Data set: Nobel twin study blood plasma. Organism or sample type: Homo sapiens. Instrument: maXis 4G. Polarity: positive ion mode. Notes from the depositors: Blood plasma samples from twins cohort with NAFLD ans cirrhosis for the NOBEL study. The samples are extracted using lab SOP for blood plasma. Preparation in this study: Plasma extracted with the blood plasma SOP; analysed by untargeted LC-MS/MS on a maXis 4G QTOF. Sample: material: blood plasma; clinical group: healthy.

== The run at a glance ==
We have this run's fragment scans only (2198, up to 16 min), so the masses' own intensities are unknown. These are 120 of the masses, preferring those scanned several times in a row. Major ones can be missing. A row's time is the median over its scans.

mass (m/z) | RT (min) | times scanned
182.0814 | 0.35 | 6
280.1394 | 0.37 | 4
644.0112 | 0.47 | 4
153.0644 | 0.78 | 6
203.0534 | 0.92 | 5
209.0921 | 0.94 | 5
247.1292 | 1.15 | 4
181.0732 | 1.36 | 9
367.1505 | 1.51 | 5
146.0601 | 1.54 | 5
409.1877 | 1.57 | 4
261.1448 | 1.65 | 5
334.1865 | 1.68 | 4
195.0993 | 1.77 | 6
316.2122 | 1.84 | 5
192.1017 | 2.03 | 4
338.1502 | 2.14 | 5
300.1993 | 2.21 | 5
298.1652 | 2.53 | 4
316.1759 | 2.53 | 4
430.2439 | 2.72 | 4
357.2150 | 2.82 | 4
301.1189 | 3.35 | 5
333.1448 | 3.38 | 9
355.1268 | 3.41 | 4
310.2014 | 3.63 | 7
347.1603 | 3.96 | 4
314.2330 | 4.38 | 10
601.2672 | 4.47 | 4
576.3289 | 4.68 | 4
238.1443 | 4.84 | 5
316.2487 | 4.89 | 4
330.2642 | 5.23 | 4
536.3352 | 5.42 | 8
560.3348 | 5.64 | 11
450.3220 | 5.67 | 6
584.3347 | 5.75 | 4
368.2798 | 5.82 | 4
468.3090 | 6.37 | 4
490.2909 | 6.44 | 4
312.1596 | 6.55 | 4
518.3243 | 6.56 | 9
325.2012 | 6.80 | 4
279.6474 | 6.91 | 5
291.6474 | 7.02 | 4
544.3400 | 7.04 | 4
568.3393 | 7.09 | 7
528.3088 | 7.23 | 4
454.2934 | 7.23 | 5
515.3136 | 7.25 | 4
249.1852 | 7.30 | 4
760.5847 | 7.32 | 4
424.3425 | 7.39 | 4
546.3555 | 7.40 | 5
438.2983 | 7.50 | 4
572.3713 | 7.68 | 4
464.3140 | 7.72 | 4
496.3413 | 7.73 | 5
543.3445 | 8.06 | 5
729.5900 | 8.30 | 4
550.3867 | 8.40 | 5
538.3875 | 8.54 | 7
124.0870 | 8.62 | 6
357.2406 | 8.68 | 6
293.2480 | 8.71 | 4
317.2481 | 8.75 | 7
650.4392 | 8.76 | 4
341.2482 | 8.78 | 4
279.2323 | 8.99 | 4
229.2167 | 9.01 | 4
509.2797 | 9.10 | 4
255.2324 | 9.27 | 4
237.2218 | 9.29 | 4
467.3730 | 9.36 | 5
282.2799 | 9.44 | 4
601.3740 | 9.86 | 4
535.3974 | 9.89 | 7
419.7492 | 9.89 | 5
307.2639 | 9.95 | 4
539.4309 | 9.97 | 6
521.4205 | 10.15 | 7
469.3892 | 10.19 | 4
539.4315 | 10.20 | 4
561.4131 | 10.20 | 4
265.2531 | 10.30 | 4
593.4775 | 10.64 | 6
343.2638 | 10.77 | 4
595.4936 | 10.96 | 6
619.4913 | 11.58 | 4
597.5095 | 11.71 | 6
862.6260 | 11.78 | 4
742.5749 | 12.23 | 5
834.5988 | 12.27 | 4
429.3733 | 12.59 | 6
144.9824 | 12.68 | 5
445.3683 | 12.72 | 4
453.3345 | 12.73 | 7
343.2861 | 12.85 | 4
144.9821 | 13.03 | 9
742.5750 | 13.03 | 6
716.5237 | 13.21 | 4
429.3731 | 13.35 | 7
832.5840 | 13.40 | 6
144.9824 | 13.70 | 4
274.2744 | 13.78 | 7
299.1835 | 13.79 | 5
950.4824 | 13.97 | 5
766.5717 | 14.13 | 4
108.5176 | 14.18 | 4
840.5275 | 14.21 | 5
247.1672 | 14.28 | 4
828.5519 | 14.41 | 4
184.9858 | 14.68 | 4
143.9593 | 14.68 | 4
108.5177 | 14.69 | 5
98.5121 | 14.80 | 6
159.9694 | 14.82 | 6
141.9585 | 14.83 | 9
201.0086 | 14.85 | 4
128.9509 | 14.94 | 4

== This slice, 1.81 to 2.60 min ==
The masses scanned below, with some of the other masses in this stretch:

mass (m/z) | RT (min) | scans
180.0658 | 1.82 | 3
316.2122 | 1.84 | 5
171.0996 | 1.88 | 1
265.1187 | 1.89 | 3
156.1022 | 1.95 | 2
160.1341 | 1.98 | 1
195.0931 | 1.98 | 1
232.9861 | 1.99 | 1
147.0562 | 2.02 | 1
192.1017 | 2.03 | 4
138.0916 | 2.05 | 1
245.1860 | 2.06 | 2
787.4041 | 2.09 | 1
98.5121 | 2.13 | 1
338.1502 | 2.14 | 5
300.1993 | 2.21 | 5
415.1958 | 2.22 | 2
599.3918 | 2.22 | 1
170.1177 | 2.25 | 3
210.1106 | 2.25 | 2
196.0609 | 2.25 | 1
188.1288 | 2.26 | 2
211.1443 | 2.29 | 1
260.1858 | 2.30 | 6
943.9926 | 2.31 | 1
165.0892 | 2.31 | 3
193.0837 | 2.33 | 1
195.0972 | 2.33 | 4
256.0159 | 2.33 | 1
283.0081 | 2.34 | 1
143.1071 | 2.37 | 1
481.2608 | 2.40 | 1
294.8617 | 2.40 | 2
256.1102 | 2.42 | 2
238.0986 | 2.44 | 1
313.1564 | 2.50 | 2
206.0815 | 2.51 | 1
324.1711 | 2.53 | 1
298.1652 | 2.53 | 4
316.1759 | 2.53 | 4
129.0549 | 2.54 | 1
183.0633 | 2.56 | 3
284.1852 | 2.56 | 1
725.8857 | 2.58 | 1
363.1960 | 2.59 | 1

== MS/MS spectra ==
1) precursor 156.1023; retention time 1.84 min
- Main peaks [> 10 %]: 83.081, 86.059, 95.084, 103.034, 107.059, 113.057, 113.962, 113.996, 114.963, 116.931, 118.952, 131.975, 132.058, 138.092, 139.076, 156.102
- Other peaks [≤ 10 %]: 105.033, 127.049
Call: Likely formula C8H13NO2 ([M+H]+, ion C8H14NO2+). Some main peaks are unassigned, so the spectrum may be mixed.

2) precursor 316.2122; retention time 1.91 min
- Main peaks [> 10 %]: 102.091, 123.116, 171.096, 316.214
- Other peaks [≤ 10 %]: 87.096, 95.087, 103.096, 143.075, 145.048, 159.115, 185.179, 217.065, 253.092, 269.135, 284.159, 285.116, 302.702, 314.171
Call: Fragments with one fitting formula: 123.116 C9H15+, 102.091 C5H12NO+. No confident formula. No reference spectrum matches.

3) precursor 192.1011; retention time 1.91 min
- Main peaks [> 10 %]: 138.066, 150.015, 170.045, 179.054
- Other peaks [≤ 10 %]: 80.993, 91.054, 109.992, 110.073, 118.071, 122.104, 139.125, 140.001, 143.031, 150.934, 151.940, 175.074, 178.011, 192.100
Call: Fragments with one fitting formula: 138.066 C6H8N3O+, 91.054 C7H7+. No confident formula. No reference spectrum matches.

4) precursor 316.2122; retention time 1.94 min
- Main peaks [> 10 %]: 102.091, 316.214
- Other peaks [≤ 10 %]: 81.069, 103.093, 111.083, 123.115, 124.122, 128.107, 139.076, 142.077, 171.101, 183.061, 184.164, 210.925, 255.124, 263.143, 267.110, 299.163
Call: Best ion formula, uncertain: C16H30NO5+.
Ranked candidates for C16H29NO5 [M+H]+: 19% COC(=O)CCC(=O)OCCN1C(C)(C)CC(O)CC1(C)C; 81% something else
Fragment ions: 81.069: C6H9+; 102.091: C5H12NO+; 128.107: C7H14NO+; 139.076: C8H11O2+; 171.101: C9H15O3+; 316.214: C16H30NO5+ (precursor)

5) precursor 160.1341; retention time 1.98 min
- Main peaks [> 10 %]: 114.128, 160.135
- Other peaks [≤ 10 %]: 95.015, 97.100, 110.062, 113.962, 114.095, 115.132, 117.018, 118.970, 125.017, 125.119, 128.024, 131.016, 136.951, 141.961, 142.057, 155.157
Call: Losses from the precursor: CH2O2 to 114.128. Fragments with one fitting formula: 114.128 C7H16N+. No confident formula. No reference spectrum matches.

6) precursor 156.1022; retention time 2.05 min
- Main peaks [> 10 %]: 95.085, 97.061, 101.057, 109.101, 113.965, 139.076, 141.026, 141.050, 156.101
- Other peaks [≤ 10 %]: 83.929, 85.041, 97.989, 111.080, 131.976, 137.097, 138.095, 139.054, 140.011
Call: The ion is C8H14NO2+.

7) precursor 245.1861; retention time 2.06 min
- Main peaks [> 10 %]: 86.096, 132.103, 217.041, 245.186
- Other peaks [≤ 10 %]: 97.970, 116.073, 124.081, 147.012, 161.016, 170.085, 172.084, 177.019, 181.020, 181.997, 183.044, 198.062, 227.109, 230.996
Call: Likely formula C12H24N2O3 ([M+H]+, ion C12H25N2O3+). Class: Carboxylic acids and derivatives.
Ranked candidates for C12H24N2O3 [M+H]+: 17% Leucylleucine, CC(C)CC(N)C(=O)NC(CC(C)C)C(=O)O; 15% H-Leu-Ile-OH, CCC(C)C(NC(=O)C(N)CC(C)C)C(=O)O; 6% H-Ile-Leu-OH, CCC(C)C(N)C(=O)NC(CC(C)C)C(=O)O; 3% Isoleucylisoleucine, CCC(C)C(N)C(=O)NC(C(=O)O)C(C)CC; 59% something else
Fragment ions: 86.096: C5H12N+; 245.186: C12H25N2O3+ (precursor)

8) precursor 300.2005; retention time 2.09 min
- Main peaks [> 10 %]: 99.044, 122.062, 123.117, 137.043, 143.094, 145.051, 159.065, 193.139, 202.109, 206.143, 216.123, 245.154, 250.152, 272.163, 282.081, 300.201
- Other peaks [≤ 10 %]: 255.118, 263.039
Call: Fragments with one fitting formula: 123.117 C9H15+, 99.044 C5H7O2+. No confident formula. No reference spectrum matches.

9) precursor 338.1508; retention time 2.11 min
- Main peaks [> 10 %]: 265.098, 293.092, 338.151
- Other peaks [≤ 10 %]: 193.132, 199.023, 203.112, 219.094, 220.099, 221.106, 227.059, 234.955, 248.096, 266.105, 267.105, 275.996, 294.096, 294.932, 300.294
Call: Likely Zolpidem carboxylic acid, Cc1ccc2nc(-c3ccc(C(=O)O)cc3)c(CC(=O)N(C)C)n2c1 or a close isomer (C19H19N3O3, [M+H]+). Class: Azoles.
Ranked candidates for C19H19N3O3 [M+H]+: 22% Zolpidem carboxylic acid, Cc1ccc2nc(-c3ccc(C(=O)O)cc3)c(CC(=O)N(C)C)n2c1; 12% Cc1ccc(-c2nc3ccc(C(=O)O)cn3c2CC(=O)N(C)C)cc1; 4% Cc1ccc(-c2nc3cc(C(=O)O)ccn3c2CC(=O)N(C)C)cc1 (in silico); 3% Cc1ccn2c(CC(=O)N(C)C)c(-c3ccc(C(=O)O)cc3)nc2c1 (in silico); 59% something else
Fragment ions: 265.098: C16H13N2O2+ loss of C3H7NO; 266.105: C16H14N2O2+•; 293.092: C17H13N2O3+ loss of C2H7N; 338.151: C19H20N3O3+ (precursor)

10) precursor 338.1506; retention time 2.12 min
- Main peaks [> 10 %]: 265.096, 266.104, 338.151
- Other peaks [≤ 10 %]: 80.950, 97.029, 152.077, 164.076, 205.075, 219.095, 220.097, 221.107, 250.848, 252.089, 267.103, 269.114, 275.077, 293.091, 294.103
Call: Best ion formula, uncertain: C19H20N3O3+. This scan alone may not settle the call.

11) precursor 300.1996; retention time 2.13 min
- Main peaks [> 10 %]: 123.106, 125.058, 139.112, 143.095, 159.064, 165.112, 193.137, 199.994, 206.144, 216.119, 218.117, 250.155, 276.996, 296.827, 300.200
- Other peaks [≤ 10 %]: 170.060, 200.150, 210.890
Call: Fragments with one fitting formula: 139.112 C9H15O+. No confident formula. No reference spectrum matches.

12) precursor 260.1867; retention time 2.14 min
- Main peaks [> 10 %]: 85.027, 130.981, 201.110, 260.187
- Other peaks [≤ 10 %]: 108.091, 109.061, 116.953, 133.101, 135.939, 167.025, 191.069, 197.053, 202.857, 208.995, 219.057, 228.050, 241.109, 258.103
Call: The ion is C13H26NO4+. This scan alone may not settle the call.

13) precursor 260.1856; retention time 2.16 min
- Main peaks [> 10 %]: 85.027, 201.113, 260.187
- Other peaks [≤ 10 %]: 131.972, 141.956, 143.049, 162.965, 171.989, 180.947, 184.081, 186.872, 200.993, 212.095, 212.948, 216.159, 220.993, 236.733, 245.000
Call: Best ion formula, uncertain: C13H26NO4+.

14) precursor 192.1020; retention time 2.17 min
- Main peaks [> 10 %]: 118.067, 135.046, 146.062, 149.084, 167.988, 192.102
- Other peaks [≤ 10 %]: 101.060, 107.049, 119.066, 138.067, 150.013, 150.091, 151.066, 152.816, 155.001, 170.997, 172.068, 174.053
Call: Best ion formula, uncertain: C11H14NO2+.

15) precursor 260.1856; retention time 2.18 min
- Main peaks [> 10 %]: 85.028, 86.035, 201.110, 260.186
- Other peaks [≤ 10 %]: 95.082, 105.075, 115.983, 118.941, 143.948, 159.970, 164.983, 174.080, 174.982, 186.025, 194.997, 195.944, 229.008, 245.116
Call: The ion is C13H26NO4+.
Fragment ions: 85.028: C4H5O2+; 260.186: C13H26NO4+ (precursor)

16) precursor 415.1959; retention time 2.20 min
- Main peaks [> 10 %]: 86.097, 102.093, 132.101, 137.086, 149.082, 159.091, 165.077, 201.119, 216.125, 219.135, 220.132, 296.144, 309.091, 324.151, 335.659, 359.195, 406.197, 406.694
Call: Fragments with one fitting formula: 159.091 C10H11N2+, 86.097 C5H12N+. Possible markers: 159.091 (tryptophan immonium), 86.097 (leucine or isoleucine immonium). No confident formula. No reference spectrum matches.

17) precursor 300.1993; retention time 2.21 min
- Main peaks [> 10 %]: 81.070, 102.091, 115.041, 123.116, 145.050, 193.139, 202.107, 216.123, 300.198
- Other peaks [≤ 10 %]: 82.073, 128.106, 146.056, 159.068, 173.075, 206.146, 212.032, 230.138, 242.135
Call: Fragments with one fitting formula: 123.116 C9H15+, 81.070 C6H9+. No confident formula. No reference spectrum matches.

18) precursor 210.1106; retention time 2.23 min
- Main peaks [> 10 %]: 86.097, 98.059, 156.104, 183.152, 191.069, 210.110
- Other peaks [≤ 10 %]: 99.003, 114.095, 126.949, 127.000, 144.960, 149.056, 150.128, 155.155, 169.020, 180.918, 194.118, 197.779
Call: Best ion formula, uncertain: C9H17NNaO3+. This scan alone may not settle the call.

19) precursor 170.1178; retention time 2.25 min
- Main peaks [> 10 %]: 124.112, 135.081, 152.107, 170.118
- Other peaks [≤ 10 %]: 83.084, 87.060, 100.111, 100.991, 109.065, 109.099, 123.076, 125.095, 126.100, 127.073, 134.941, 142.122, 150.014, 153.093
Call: The ion is C9H16NO2+.

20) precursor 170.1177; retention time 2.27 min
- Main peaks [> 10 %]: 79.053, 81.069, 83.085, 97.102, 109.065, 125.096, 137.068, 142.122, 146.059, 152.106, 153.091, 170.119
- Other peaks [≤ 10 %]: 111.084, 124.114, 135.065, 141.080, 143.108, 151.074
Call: Likely formula C9H15NO2 ([M+H]+, ion C9H16NO2+).
Ranked candidates for C9H15NO2 [M+H]+: 14% 4-acetyl-3-butylazetidin-2-one, CCCCC1C(=O)NC1C(C)=O; 7% Piperidione, CCC1(CC)C(=O)CCNC1=O; 4% 3-(2-oxocyclohexyl)propanamide, NC(=O)CCC1CCCCC1=O; 75% something else
Fragment ions: 83.085: C6H11+ loss of C3H5NO2; 97.102: C7H13+ loss of C2H3NO2; 109.065: C7H9O+ loss of C2H7NO; 125.096: C8H13O+ loss of CH3NO; 142.122: C8H16NO+ loss of CO; 152.106: C9H14NO+ loss of H2O; 153.091: C9H13O2+ loss of NH3; 170.119: C9H16NO2+ (precursor)

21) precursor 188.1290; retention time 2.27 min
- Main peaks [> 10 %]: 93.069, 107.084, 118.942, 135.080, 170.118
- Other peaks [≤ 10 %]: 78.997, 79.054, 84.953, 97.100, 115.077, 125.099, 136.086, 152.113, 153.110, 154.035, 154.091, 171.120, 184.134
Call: Best ion formula, uncertain: C9H18NO3+.
Ranked candidates for C9H17NO3 [M+H]+: 39% 8-amino-7-oxononanoic acid, CC(N)C(=O)CCCCCC(=O)O; 3% 9-amino-8-oxononanoic acid, NCC(=O)CCCCCCC(=O)O; 58% something else
Fragment ions: 79.054: C6H7+; 97.100: C7H13+ loss of C2H5NO3; 135.080: C9H11O+ loss of 2 H2O + NH3; 170.118: C9H16NO2+ loss of H2O

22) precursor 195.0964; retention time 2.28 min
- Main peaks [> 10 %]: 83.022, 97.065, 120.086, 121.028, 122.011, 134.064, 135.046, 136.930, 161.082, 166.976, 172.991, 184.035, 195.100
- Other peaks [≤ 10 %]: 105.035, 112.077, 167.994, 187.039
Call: No confident formula. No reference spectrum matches.

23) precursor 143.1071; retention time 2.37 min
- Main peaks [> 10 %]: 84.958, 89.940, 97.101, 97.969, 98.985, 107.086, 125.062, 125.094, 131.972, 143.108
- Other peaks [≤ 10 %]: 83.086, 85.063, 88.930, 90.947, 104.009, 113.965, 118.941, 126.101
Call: Losses from the precursor: 2 H2O to 107.086, CH2O2 to 97.101, C2H4O2 to 83.086. Fragments with one fitting formula: 97.101 C7H13+, 83.086 C6H11+. No confident formula. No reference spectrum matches.

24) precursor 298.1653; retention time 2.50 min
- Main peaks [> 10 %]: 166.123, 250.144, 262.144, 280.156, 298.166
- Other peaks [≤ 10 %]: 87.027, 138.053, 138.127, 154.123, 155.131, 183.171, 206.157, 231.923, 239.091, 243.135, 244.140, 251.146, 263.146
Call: The ion is C15H24NO5+.
Fragment ions: 138.127: C9H16N+; 154.123: C9H16NO+; 166.123: C10H16NO+; 239.091: C12H15O5+ loss of C3H9N; 250.144: C14H20NO3+ loss of CH4O2; 262.144: C15H20NO3+ loss of 2 H2O; 298.166: C15H24NO5+ (precursor)

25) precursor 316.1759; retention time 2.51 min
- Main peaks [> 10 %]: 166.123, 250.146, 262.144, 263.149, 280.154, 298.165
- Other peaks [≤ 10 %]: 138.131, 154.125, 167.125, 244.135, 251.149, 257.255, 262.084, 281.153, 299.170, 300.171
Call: Likely formula C15H25NO6 ([M+H]+, ion C15H26NO6+).
Ranked candidates for C15H25NO6 [M+H]+: 15% O=C(CN1CC2(CCCCC2)CC1=O)C(O)C(O)C(O)CO (in silico); 85% something else
Fragment ions: 166.123: C10H16NO+; 262.144: C15H20NO3+ loss of 3 H2O; 280.154: C15H22NO4+ loss of 2 H2O; 298.165: C15H24NO5+ loss of H2O

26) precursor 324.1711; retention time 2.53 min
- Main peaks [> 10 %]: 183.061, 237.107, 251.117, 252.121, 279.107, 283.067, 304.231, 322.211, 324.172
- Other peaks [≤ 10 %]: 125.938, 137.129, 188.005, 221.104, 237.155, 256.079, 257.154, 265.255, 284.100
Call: Likely formula C19H21N3O2 ([M+H]+, ion C19H22N3O2+). Some main peaks are unassigned, so the spectrum may be mixed.

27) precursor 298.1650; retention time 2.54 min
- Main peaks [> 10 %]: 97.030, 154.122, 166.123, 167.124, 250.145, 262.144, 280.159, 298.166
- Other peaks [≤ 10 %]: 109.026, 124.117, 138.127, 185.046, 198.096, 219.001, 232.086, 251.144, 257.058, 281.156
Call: Appears at about the same time as scan 25, and together they fit one molecule, C15H25NO6, as [M+H]+ there and [M+H-H2O]+ here. That would make the ion C15H24NO5+.
Ranked candidates for C15H23NO5 [M+H]+: 16% Streptovitacin A, CC1CC(C)(O)CC(C(O)CC2CC(=O)N=C(O)C2)C1=O; 84% something else
Fragment ions: 138.127: C9H16N+; 154.122: C9H16NO+; 166.123: C10H16NO+; 262.144: C15H20NO3+ loss of 2 H2O; 298.166: C15H24NO5+ (precursor)

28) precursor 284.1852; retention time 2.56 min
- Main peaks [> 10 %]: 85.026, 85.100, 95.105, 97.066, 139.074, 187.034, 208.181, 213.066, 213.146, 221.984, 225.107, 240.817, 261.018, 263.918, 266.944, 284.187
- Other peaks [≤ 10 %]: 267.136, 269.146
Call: Best ion formula, uncertain: C15H26NO4+. This scan alone may not settle the call.

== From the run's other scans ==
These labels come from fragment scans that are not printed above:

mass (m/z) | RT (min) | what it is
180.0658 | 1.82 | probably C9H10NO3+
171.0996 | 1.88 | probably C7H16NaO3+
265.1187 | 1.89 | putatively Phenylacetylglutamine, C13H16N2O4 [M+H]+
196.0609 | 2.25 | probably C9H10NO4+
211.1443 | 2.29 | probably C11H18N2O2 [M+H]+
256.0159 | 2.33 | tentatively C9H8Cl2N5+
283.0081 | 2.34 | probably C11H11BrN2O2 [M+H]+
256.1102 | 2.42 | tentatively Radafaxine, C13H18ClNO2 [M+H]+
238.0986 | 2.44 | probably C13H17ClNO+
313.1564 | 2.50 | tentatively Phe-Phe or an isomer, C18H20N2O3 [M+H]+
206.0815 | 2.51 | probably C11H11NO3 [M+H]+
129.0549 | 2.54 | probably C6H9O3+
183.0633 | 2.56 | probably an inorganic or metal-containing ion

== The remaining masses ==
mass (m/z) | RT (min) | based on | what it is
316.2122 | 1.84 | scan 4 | tentatively C16H30NO5+
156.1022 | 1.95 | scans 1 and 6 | probably C8H13NO2 [M+H]+ (the spectrum may be mixed)
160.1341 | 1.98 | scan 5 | unlabelled
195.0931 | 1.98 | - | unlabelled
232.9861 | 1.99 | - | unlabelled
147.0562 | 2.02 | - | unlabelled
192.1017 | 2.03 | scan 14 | tentatively C11H14NO2+
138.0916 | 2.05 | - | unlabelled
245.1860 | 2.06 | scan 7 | probably C12H24N2O3 [M+H]+
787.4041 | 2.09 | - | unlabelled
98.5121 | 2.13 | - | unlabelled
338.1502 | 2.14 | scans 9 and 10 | likely Zolpidem carboxylic acid or an isomer, C19H19N3O3 [M+H]+
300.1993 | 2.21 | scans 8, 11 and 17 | unlabelled
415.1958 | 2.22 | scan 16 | unlabelled
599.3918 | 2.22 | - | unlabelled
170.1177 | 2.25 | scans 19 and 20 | probably C9H15NO2 [M+H]+
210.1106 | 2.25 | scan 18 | tentatively C9H17NNaO3+
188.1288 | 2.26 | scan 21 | tentatively C9H18NO3+
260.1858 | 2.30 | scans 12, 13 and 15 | probably C13H26NO4+
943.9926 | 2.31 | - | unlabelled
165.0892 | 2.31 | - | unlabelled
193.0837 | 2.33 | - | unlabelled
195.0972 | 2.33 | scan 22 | unlabelled
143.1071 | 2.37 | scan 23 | unlabelled
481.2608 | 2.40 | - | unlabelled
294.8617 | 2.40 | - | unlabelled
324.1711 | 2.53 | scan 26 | probably C19H21N3O2 [M+H]+ (the spectrum may be mixed)
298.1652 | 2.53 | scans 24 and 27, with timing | probably [M+H-H2O]+ of the molecule that gives 316.1759 (C15H25NO6)
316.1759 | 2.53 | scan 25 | probably C15H25NO6 [M+H]+
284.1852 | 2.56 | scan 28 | tentatively C15H26NO4+
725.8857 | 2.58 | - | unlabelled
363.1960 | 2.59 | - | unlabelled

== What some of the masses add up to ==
- At 2.53 min, 2 masses probably come from one molecule, C15H25NO6: 316.1759 [M+H]+ and 298.1652 [M+H-H2O]+.